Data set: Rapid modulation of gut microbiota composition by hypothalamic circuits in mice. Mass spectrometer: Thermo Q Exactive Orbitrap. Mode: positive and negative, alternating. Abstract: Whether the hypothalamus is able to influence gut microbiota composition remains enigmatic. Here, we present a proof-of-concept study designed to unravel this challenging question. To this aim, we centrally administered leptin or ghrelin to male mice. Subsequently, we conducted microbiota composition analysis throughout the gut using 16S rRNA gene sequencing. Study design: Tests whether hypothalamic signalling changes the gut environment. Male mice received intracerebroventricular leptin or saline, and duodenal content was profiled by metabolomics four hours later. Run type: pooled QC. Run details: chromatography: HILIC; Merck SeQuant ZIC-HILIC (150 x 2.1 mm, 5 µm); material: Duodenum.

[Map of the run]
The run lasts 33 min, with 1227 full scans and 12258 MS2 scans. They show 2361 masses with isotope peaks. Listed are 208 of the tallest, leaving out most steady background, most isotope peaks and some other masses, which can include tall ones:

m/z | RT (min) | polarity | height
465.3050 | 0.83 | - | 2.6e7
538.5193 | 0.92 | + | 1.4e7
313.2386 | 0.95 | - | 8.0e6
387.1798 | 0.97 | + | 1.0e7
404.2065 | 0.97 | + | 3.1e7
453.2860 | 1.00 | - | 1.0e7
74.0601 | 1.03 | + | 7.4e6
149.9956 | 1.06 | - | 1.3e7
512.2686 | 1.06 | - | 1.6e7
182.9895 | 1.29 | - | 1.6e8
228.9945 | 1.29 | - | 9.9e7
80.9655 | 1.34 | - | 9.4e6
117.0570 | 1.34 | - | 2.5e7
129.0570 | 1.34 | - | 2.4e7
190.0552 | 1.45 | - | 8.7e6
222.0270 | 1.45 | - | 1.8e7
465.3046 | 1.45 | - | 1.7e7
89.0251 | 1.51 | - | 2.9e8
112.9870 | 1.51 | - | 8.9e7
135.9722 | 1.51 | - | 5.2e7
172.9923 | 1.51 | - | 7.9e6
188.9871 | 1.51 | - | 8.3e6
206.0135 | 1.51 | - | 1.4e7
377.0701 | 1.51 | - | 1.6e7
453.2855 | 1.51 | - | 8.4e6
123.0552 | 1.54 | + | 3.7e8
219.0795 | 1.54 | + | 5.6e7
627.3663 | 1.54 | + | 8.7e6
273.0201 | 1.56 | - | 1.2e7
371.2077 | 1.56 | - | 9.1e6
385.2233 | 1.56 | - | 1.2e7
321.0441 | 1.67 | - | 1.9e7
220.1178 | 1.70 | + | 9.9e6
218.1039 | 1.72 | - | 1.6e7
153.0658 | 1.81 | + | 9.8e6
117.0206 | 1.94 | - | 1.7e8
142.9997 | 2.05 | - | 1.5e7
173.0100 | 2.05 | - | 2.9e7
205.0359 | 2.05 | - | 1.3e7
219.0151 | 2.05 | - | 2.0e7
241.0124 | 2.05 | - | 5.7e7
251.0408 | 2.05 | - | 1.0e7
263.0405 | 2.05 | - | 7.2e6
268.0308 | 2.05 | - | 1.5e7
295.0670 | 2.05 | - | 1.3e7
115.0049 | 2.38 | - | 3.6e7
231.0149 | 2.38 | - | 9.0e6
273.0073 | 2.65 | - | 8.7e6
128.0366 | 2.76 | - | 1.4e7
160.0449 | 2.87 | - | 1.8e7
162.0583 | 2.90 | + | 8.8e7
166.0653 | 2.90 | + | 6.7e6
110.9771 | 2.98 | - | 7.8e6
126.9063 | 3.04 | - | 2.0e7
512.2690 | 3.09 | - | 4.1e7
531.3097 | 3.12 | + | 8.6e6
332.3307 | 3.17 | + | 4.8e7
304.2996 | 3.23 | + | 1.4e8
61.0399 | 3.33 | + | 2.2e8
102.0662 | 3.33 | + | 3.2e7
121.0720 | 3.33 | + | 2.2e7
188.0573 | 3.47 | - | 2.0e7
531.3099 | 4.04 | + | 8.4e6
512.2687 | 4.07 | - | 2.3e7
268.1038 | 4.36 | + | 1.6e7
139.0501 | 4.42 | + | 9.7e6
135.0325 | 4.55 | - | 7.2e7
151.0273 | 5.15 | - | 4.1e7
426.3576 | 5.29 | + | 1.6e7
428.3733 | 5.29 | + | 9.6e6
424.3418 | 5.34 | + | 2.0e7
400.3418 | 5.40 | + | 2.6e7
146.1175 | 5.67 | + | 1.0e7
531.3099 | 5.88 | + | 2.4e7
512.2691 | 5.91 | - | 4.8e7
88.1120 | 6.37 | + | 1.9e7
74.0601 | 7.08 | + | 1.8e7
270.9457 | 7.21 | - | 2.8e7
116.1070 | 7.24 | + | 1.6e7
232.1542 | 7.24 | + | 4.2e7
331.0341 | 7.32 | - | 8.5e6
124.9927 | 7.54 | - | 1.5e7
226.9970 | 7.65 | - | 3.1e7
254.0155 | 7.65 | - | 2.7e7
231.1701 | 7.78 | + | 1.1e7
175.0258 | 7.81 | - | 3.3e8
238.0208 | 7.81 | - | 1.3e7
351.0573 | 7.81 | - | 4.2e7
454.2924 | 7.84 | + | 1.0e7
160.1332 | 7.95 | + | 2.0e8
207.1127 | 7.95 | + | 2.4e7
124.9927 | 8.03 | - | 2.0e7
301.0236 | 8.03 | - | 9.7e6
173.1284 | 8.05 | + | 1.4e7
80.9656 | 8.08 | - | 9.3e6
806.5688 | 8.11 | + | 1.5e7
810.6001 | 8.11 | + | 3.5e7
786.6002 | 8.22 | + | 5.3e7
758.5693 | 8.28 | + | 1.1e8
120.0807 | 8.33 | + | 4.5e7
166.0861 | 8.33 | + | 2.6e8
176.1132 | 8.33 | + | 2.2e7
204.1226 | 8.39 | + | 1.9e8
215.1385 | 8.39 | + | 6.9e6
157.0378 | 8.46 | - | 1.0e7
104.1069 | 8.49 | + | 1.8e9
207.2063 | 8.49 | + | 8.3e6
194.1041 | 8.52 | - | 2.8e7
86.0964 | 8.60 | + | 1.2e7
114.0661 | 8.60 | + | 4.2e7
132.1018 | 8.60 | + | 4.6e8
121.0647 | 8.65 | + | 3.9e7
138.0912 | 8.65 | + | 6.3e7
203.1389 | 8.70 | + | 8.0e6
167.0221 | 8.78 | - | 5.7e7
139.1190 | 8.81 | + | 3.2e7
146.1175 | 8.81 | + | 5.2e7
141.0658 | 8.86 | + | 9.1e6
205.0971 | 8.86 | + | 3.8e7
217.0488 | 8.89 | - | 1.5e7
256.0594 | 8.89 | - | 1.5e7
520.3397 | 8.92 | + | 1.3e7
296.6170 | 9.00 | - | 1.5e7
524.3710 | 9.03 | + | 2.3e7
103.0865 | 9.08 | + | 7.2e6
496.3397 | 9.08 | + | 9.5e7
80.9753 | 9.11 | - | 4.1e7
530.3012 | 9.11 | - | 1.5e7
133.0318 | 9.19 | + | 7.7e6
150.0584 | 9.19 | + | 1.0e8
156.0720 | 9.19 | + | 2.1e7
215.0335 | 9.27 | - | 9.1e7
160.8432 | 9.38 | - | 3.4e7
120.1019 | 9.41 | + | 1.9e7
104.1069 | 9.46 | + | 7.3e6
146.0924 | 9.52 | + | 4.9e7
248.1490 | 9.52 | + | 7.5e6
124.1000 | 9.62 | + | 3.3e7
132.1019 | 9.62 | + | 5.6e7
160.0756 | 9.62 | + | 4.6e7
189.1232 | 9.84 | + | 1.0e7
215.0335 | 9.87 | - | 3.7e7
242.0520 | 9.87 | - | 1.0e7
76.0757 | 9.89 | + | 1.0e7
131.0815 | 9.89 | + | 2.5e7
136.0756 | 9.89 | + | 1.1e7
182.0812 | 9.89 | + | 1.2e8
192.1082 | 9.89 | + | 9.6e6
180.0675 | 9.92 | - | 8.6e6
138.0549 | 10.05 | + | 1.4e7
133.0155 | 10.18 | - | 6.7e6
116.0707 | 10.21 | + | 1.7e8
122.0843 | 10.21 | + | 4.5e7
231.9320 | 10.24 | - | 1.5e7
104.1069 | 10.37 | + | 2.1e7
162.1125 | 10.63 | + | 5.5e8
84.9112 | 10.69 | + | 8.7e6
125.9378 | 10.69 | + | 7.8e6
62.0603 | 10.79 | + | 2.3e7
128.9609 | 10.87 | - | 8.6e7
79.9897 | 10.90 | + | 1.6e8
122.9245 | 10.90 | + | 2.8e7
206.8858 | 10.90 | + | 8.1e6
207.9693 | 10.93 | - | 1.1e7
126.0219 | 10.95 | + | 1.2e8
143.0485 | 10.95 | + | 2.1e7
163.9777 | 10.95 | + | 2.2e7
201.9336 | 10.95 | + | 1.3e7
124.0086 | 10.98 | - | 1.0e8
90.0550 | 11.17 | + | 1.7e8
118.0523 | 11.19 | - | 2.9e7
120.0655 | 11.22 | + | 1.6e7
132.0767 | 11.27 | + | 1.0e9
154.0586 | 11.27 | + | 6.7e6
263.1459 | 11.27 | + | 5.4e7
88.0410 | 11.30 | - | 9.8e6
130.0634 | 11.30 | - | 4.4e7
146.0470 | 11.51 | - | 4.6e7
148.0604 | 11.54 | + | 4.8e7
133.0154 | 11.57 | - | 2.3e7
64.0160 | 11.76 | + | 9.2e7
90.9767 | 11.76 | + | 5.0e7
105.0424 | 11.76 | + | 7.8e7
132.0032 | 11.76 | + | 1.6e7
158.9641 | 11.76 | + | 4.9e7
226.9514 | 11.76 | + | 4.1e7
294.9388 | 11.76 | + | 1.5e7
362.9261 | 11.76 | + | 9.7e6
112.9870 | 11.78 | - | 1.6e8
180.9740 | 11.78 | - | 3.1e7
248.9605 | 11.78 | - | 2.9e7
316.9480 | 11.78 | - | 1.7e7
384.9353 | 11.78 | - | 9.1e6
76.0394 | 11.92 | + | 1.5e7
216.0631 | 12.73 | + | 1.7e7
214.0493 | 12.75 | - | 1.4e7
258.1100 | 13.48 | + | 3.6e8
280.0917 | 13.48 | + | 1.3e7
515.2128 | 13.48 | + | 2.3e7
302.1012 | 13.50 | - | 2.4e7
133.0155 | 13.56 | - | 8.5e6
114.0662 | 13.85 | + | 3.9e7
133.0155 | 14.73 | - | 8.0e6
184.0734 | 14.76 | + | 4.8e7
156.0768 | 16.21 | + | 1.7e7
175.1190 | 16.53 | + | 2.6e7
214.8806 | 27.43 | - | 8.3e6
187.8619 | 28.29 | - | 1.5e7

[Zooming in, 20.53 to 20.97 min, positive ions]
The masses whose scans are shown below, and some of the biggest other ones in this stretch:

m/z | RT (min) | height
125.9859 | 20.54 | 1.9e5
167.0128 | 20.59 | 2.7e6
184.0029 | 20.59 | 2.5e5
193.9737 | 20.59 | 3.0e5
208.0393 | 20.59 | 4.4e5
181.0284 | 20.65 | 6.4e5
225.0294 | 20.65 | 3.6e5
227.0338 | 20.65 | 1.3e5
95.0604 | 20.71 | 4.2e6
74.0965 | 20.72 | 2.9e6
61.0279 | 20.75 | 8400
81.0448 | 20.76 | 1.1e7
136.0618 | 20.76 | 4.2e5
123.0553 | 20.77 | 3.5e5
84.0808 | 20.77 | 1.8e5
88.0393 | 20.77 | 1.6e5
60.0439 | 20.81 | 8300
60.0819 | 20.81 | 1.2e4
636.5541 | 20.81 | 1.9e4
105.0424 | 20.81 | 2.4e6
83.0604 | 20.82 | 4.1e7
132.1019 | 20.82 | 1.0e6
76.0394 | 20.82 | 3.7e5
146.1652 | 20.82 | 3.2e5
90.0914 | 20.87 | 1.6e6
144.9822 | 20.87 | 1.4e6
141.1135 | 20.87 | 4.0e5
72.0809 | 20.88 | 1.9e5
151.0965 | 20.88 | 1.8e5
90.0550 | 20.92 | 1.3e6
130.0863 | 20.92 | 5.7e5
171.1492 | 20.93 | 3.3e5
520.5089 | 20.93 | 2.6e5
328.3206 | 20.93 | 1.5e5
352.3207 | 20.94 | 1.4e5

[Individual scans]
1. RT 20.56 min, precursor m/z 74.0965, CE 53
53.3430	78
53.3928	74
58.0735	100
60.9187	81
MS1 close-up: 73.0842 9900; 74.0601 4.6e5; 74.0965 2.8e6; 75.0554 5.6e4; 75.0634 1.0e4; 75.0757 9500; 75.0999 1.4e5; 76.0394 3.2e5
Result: Ion formula probably C4H12N+. A better scan would help confirm this. Some main peaks are unassigned, so the spectrum may be mixed.

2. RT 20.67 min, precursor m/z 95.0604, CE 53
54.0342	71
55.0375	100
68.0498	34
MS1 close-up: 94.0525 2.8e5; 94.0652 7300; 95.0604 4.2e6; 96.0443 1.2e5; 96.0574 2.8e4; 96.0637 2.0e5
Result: Composition C5H7N2+; not identified further.
Peaks: m/z 68.0498 C4H6N+ (HCN lost); m/z 54.0342 C3H4N+ (C2H3N lost)

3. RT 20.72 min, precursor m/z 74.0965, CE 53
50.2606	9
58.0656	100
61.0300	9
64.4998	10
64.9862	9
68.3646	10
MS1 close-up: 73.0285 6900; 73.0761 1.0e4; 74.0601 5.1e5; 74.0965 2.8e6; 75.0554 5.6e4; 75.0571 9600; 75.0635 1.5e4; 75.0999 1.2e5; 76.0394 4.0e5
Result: Composition C4H12N+; not identified further. Likely class: Organonitrogen compounds.
Possible structures for C4H11N [M+H]+ (probability): Sec-Butylamine, CCC(C)N, p=0.33; Diethylamine, CCNCC, p=0.14; N-Butylamine, CCCCN, p=0.13; N-methylpropylamine, CCCNC, p=0.07; N,N-Dimethylethylamine, CCN(C)C, p=0.05; not listed, p=0.28
Peaks: m/z 58.0656 C3H8N+ (CH4 lost)

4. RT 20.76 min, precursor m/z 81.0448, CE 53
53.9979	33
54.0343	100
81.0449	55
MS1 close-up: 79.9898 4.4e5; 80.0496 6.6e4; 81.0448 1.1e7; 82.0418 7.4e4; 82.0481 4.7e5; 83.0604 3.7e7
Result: Ion formula probably C4H5N2+.
Possible structures for C4H4N2 [M+H]+ (probability): Pyrimidine, c1cncnc1, p=0.37; Pyrazine, c1cnccn1, p=0.06; not listed, p=0.57
Peaks: m/z 81.0449 precursor; m/z 54.0343 C3H4N+ (HCN lost)

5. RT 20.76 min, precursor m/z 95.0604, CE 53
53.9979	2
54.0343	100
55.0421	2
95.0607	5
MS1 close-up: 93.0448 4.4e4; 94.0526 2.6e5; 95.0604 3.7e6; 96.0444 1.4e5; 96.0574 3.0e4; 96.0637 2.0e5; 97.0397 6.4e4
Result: Composition C5H7N2+; not identified further.
Peaks: m/z 95.0607 precursor; m/z 54.0343 C3H4N+ (C2H3N lost)

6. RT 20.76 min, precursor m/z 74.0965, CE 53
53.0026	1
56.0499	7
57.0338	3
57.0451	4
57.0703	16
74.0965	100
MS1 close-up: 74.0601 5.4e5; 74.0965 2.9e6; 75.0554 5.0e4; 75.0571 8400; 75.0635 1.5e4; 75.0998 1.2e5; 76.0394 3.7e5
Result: Composition C4H12N+; not identified further. Likely class: Organonitrogen compounds.
Peaks: m/z 74.0965 precursor; m/z 57.0703 C4H9+ (NH3 lost)

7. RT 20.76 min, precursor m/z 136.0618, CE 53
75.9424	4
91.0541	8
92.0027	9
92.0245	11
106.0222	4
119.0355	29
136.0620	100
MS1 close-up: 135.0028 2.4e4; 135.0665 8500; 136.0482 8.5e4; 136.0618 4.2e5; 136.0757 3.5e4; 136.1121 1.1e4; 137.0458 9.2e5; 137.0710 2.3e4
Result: Composition C5H6N5+; not identified further.
Peaks: m/z 136.0620 precursor; m/z 119.0355 C5H3N4+ (NH3 lost); m/z 92.0245 C4H2N3+ (CH4N2 lost)

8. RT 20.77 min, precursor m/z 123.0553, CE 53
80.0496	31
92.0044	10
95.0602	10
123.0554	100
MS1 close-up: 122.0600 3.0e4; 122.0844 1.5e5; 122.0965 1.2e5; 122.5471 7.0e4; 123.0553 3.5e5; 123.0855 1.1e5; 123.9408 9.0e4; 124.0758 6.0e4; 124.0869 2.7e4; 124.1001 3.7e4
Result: Likely formula C6H6N2O ([M+H]+, ion C6H7N2O+).
Possible structures for C6H6N2O [M+H]+ (probability): Isonicotinamide, NC(=O)c1ccncc1, p=0.34; Nicotinamide, NC(=O)c1cccnc1, p=0.06; not listed, p=0.60
Peaks: m/z 123.0554 precursor; m/z 95.0602 C5H7N2+ (CO lost); m/z 80.0496 C5H6N+ (HNCO lost)

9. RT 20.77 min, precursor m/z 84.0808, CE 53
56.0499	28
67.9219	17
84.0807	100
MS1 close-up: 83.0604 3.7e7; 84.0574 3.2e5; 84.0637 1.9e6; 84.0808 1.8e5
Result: Composition C5H10N+; not identified further. A better scan would help confirm this. The spectrum may be mixed.
Possible structures for C5H9N [M+H]+ (probability): Pentanenitrile, CCCCC#N, p=0.23; 2-Methylbutyronitrile, CCC(C)C#N, p=0.03; not listed, p=0.74
Peaks: m/z 84.0807 precursor; m/z 56.0499 C3H6N+ (C2H4 lost)

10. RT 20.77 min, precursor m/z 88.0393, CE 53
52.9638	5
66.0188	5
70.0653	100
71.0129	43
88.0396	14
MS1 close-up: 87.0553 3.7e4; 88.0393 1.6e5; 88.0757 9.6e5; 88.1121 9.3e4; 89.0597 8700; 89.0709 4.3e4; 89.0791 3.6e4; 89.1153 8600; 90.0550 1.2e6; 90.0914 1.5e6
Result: Composition C3H6NO2+; not identified further. The spectrum may be mixed.

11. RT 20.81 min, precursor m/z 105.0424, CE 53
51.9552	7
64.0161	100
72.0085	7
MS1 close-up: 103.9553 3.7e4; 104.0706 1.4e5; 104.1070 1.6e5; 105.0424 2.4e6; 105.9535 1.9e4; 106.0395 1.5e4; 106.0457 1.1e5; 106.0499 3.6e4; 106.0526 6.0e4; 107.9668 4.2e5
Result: Ion formula probably C4H6N2Na+.
Peaks: m/z 64.0161 C2H3NNa+ (C2H3N lost)

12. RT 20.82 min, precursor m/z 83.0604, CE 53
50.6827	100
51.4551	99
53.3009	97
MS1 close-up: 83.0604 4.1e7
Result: Composition C4H7N2+; not identified further. A better scan would help confirm this. Some main peaks are unassigned, so the spectrum may be mixed.

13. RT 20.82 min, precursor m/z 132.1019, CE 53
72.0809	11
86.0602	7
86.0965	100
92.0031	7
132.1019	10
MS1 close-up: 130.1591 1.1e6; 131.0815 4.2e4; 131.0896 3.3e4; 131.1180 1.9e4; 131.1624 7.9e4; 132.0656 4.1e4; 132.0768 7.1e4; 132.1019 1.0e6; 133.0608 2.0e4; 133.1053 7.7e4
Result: Likely formula C6H13NO2 ([M+H]+, ion C6H14NO2+). Likely class: Carboxylic acids and derivatives.
Possible structures for C6H13NO2 [M+H]+ (probability): Leucine, CC(C)CC(N)C(=O)O, p=0.10; not listed, p=0.90
Peaks: m/z 132.1019 precursor; m/z 86.0965 C5H12N+ (CH2O2 lost); m/z 86.0602 C4H8NO+ (C2H6O lost); m/z 72.0809 C4H10N+ (C2H4O2 lost)

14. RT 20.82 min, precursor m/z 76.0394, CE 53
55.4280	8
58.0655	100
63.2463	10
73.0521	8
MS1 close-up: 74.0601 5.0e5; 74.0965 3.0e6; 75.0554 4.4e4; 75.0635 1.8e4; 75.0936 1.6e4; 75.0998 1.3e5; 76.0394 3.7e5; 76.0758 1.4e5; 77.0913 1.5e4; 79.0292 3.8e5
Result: Composition C2H6NO2+; not identified further. A better scan would help confirm this. Some main peaks are unassigned, so the spectrum may be mixed.

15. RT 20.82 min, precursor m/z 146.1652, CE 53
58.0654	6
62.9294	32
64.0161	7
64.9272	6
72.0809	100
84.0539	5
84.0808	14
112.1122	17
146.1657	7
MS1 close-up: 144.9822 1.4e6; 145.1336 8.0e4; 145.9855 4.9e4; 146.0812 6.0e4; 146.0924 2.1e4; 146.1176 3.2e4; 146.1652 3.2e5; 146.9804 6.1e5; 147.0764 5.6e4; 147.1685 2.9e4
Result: Putatively spermidine (C7H19N3, [M+H]+): NCCCCNCCCN. Belongs to Organic nitrogen compounds > Organonitrogen compounds.
Peaks: m/z 146.1657 precursor; m/z 72.0809 C4H10N+ (C3H10N2 lost); m/z 58.0654 C3H8N+ (C4H12N2 lost)

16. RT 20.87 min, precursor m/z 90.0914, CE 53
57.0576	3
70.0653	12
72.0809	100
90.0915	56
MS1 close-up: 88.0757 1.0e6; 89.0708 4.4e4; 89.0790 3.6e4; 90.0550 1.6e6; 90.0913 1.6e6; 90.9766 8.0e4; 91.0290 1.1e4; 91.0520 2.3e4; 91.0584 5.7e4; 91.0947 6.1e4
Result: Likely Dimethylethanolamine, CN(C)CCO (C4H11NO, [M+H]+). Likely class: Organonitrogen compounds.
Possible structures for C4H11NO [M+H]+ (probability): Dimethylethanolamine, CN(C)CCO, p=0.77; not listed, p=0.23
Peaks: m/z 90.0915 precursor; m/z 72.0809 C4H10N+ (H2O lost)

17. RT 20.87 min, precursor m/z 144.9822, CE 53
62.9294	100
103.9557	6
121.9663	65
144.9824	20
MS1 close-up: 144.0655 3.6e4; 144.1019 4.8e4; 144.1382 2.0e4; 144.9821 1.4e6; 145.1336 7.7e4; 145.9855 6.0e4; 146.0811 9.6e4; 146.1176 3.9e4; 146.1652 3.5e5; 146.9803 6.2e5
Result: Reads as inorganic or metal-containing ion.

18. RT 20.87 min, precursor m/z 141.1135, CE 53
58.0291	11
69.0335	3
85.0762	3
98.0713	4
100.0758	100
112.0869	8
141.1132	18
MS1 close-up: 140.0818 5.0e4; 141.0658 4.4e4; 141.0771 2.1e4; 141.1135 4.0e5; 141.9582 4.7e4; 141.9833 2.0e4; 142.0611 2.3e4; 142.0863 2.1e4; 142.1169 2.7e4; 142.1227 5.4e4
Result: Composition C6H13N4+; not identified further.

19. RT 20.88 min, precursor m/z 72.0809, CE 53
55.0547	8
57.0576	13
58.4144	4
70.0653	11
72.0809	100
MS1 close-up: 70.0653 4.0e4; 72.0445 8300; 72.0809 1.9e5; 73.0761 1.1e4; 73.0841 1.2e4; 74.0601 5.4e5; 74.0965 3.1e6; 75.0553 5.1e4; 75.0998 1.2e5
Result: Likely formula C4H9N ([M+H]+, ion C4H10N+).
Possible structures for C4H9N [M+H]+ (probability): Pyrrolidine, C1CCNC1, p=0.20; N-methylprop-2-en-1-amine, C=CCNC, p=0.04; not listed, p=0.76
Peaks: m/z 72.0809 precursor; m/z 55.0547 C4H7+ (NH3 lost)

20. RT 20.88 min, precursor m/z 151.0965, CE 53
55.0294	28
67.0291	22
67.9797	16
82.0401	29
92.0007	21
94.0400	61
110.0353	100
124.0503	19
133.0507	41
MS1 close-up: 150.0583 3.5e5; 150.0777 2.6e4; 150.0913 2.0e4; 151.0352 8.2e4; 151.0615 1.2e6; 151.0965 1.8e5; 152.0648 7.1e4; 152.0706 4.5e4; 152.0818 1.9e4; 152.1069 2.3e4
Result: Likely formula C6H14O4 ([M+H]+, ion C6H15O4+). The spectrum may be mixed.

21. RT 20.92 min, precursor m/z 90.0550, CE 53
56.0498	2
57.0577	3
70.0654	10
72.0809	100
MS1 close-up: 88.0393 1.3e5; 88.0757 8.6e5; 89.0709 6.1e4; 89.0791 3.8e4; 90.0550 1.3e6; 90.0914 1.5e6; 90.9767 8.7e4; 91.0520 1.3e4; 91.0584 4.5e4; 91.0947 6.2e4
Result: Composition C3H8NO2+; not identified further. Some main peaks are unassigned, so the spectrum may be mixed. The spectrum may be mixed.

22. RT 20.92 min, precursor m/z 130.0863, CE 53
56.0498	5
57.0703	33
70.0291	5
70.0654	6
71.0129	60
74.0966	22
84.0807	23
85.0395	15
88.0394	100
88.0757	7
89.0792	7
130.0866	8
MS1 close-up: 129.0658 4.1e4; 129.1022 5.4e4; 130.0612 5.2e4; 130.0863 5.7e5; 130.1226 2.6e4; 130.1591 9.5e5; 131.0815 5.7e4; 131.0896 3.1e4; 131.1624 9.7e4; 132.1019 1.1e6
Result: Likely formula C6H11NO2 ([M+H]+, ion C6H12NO2+).
Possible structures for C6H11NO2 [M+H]+ (probability): CC(C)NC(=O)C=CO (in silico), p=0.09; 3-propoxyprop-2-enamide, CCCOC=CC(N)=O, p=0.03; 3-hydroxy-N-propylprop-2-enamide, CCCNC(=O)C=CO, p=0.03; not listed, p=0.85
Peaks: m/z 130.0866 precursor; m/z 88.0757 C4H10NO+ (C2H2O lost); m/z 88.0394 C3H6NO2+ (C3H6 lost); m/z 84.0807 C5H10N+ (CH2O2 lost); m/z 74.0966 C4H12N+ (C2O2 lost); m/z 71.0129 C3H3O2+ (C3H9N lost); m/z 70.0654 C4H8N+ (C2H4O2 lost); m/z 70.0291 C3H4NO+ (C3H8O lost); m/z 57.0703 C4H9+ (C2H3NO2 lost); m/z 56.0498 C3H6N+ (C3H6O2 lost)

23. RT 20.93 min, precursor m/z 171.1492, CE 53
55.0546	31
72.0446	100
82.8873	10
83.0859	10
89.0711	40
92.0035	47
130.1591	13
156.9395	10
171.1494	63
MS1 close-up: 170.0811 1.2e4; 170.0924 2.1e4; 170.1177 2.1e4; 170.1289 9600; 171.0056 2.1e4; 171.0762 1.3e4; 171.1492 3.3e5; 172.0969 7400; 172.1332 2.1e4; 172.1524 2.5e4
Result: Tentatively 3-Cyclohexyl-1,1-dimethylurea, CN(C)C(=O)NC1CCCCC1 (C9H18N2O, [M+H]+).
Possible structures for C9H18N2O [M+H]+ (probability): 3-Cyclohexyl-1,1-dimethylurea, CN(C)C(=O)NC1CCCCC1, p=0.57; N,N,4,4,6-pentamethyl-5,6-dihydro-1,3-oxazin-2-amine, CC1CC(C)(C)N=C(N(C)C)O1, p=0.10; not listed, p=0.33
Peaks: m/z 171.1494 precursor; m/z 89.0711 C3H9N2O+ (C6H10 lost); m/z 83.0859 C6H11+ (C3H8N2O lost); m/z 72.0446 C3H6NO+ (C6H13N lost); m/z 55.0546 C4H7+

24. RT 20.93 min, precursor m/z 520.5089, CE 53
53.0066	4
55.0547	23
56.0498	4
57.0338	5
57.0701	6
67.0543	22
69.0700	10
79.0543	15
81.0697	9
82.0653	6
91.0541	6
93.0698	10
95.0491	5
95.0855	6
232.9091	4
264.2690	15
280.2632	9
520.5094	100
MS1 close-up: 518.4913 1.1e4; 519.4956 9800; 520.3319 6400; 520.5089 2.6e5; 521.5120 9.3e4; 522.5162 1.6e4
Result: The fragments point to ceramide: Cer 18:1;O2/16:0, C34H67NO3, [M+H-H2O]+.
Peaks: m/z 520.5094 precursor; m/z 280.2632 C18H34NO+; m/z 264.2690 C18H34N+; m/z 95.0855 C7H11+; m/z 95.0491 C6H7O+; m/z 93.0698 C7H9+; m/z 91.0541 C7H7+; m/z 82.0653 C5H8N+; m/z 81.0697 C6H9+; m/z 79.0543 C6H7+; m/z 69.0700 C5H9+; m/z 67.0543 C5H7+; m/z 57.0701 C4H9+; m/z 57.0338 C3H5O+; m/z 56.0498 C3H6N+; m/z 55.0547 C4H7+

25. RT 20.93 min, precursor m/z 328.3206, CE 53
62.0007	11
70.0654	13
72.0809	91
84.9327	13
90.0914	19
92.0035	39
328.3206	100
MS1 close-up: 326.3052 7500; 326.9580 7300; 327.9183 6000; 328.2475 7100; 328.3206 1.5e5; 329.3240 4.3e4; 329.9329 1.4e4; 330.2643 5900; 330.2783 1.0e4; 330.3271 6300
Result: Likely formula C20H41NO2 ([M+H]+, ion C20H42NO2+).
Possible structures for C20H41NO2 [M+H]+ (probability): 1-(dimethylamino)ethyl hexadecanoate, CCCCCCCCCCCCCCCC(=O)OC(C)N(C)C, p=0.12; 2-(dimethylamino)ethyl hexadecanoate, CCCCCCCCCCCCCCCC(=O)OCCN(C)C, p=0.07; not listed, p=0.81
Peaks: m/z 328.3206 precursor; m/z 90.0914 C4H12NO+; m/z 72.0809 C4H10N+; m/z 70.0654 C4H8N+

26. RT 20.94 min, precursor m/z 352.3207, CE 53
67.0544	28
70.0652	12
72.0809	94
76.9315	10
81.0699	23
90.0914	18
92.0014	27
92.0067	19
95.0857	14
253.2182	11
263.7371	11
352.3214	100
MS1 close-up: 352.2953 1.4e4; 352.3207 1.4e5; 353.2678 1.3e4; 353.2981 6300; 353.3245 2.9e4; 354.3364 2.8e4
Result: Tentatively 2-(dimethylamino)ethyl (9Z,12Z)-octadeca-9,12-dienoate, CCCCCC=CCC=CCCCCCCCC(=O)OCCN(C)C or a related isomer (C22H41NO2, [M+H]+). Likely class: Fatty Acyls.
Peaks: m/z 352.3214 precursor; m/z 95.0857 C7H11+; m/z 90.0914 C4H12NO+; m/z 81.0699 C6H9+; m/z 72.0809 C4H10N+; m/z 70.0652 C4H8N+; m/z 67.0544 C5H7+

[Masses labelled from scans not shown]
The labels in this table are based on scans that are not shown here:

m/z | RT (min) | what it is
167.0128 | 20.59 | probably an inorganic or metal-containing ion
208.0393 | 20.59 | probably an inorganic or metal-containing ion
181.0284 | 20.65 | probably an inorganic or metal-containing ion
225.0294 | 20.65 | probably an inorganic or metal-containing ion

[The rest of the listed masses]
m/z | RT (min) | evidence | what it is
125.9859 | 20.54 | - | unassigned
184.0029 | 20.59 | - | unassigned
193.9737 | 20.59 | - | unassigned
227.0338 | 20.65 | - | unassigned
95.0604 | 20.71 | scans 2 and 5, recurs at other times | C5H7N2+ (perhaps background, or a peak's tail)
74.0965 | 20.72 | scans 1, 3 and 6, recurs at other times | tentatively C4H12N+ (the spectrum may be mixed) (perhaps background, or a peak's tail)
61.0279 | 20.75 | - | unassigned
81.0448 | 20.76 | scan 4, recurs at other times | tentatively C4H5N2+ (perhaps background, or a peak's tail)
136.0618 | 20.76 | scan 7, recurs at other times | C5H6N5+ (perhaps background, or a peak's tail)
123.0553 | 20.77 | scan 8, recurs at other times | probably C6H6N2O [M+H]+ (perhaps background, or a peak's tail)
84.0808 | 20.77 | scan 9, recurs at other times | probably C5H10N+ (the spectrum may be mixed) (perhaps background, or a peak's tail)
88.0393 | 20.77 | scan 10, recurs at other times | probably C3H6NO2+ (the spectrum may be mixed) (perhaps background, or a peak's tail)
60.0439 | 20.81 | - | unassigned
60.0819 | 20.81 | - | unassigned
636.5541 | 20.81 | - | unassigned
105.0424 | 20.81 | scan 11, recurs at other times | tentatively C4H6N2Na+ (perhaps background, or a peak's tail)
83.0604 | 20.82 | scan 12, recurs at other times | probably C4H7N2+ (the spectrum may be mixed) (perhaps background, or a peak's tail)
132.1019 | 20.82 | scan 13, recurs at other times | probably C6H13NO2 [M+H]+ (perhaps background, or a peak's tail)
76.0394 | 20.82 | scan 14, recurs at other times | probably C2H6NO2+ (the spectrum may be mixed) (perhaps background, or a peak's tail)
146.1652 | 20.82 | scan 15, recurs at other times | putatively spermidine, C7H19N3 [M+H]+ (perhaps background, or a peak's tail)
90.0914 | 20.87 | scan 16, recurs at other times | likely Dimethylethanolamine, C4H11NO [M+H]+ (perhaps background, or a peak's tail)
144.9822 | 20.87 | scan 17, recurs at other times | probably an inorganic or metal-containing ion (perhaps background, or a peak's tail)
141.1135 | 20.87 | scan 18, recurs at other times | probably C6H13N4+ (perhaps background, or a peak's tail)
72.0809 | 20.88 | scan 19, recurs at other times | probably C4H9N [M+H]+ (perhaps background, or a peak's tail)
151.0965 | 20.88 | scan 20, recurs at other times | probably C6H14O4 [M+H]+ (the spectrum may be mixed) (perhaps background, or a peak's tail)
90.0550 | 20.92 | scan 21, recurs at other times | probably C3H8NO2+ (the spectrum may be mixed) (perhaps background, or a peak's tail)
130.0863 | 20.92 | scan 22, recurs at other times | probably C6H11NO2 [M+H]+ (perhaps background, or a peak's tail)
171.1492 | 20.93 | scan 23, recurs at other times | tentatively 3-Cyclohexyl-1,1-dimethylurea, C9H18N2O [M+H]+ (perhaps background, or a peak's tail)
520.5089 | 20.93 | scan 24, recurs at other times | Cer 18:1;O2/16:0, C34H67NO3 [M+H-H2O]+ (perhaps background, or a peak's tail)
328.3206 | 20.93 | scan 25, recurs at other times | probably C20H41NO2 [M+H]+ (perhaps background, or a peak's tail)
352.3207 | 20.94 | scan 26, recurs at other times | tentatively 2-(dimethylamino)ethyl (9Z,12Z)-octadeca-9,12-dienoate or an isomer, C22H41NO2 [M+H]+ (perhaps background, or a peak's tail)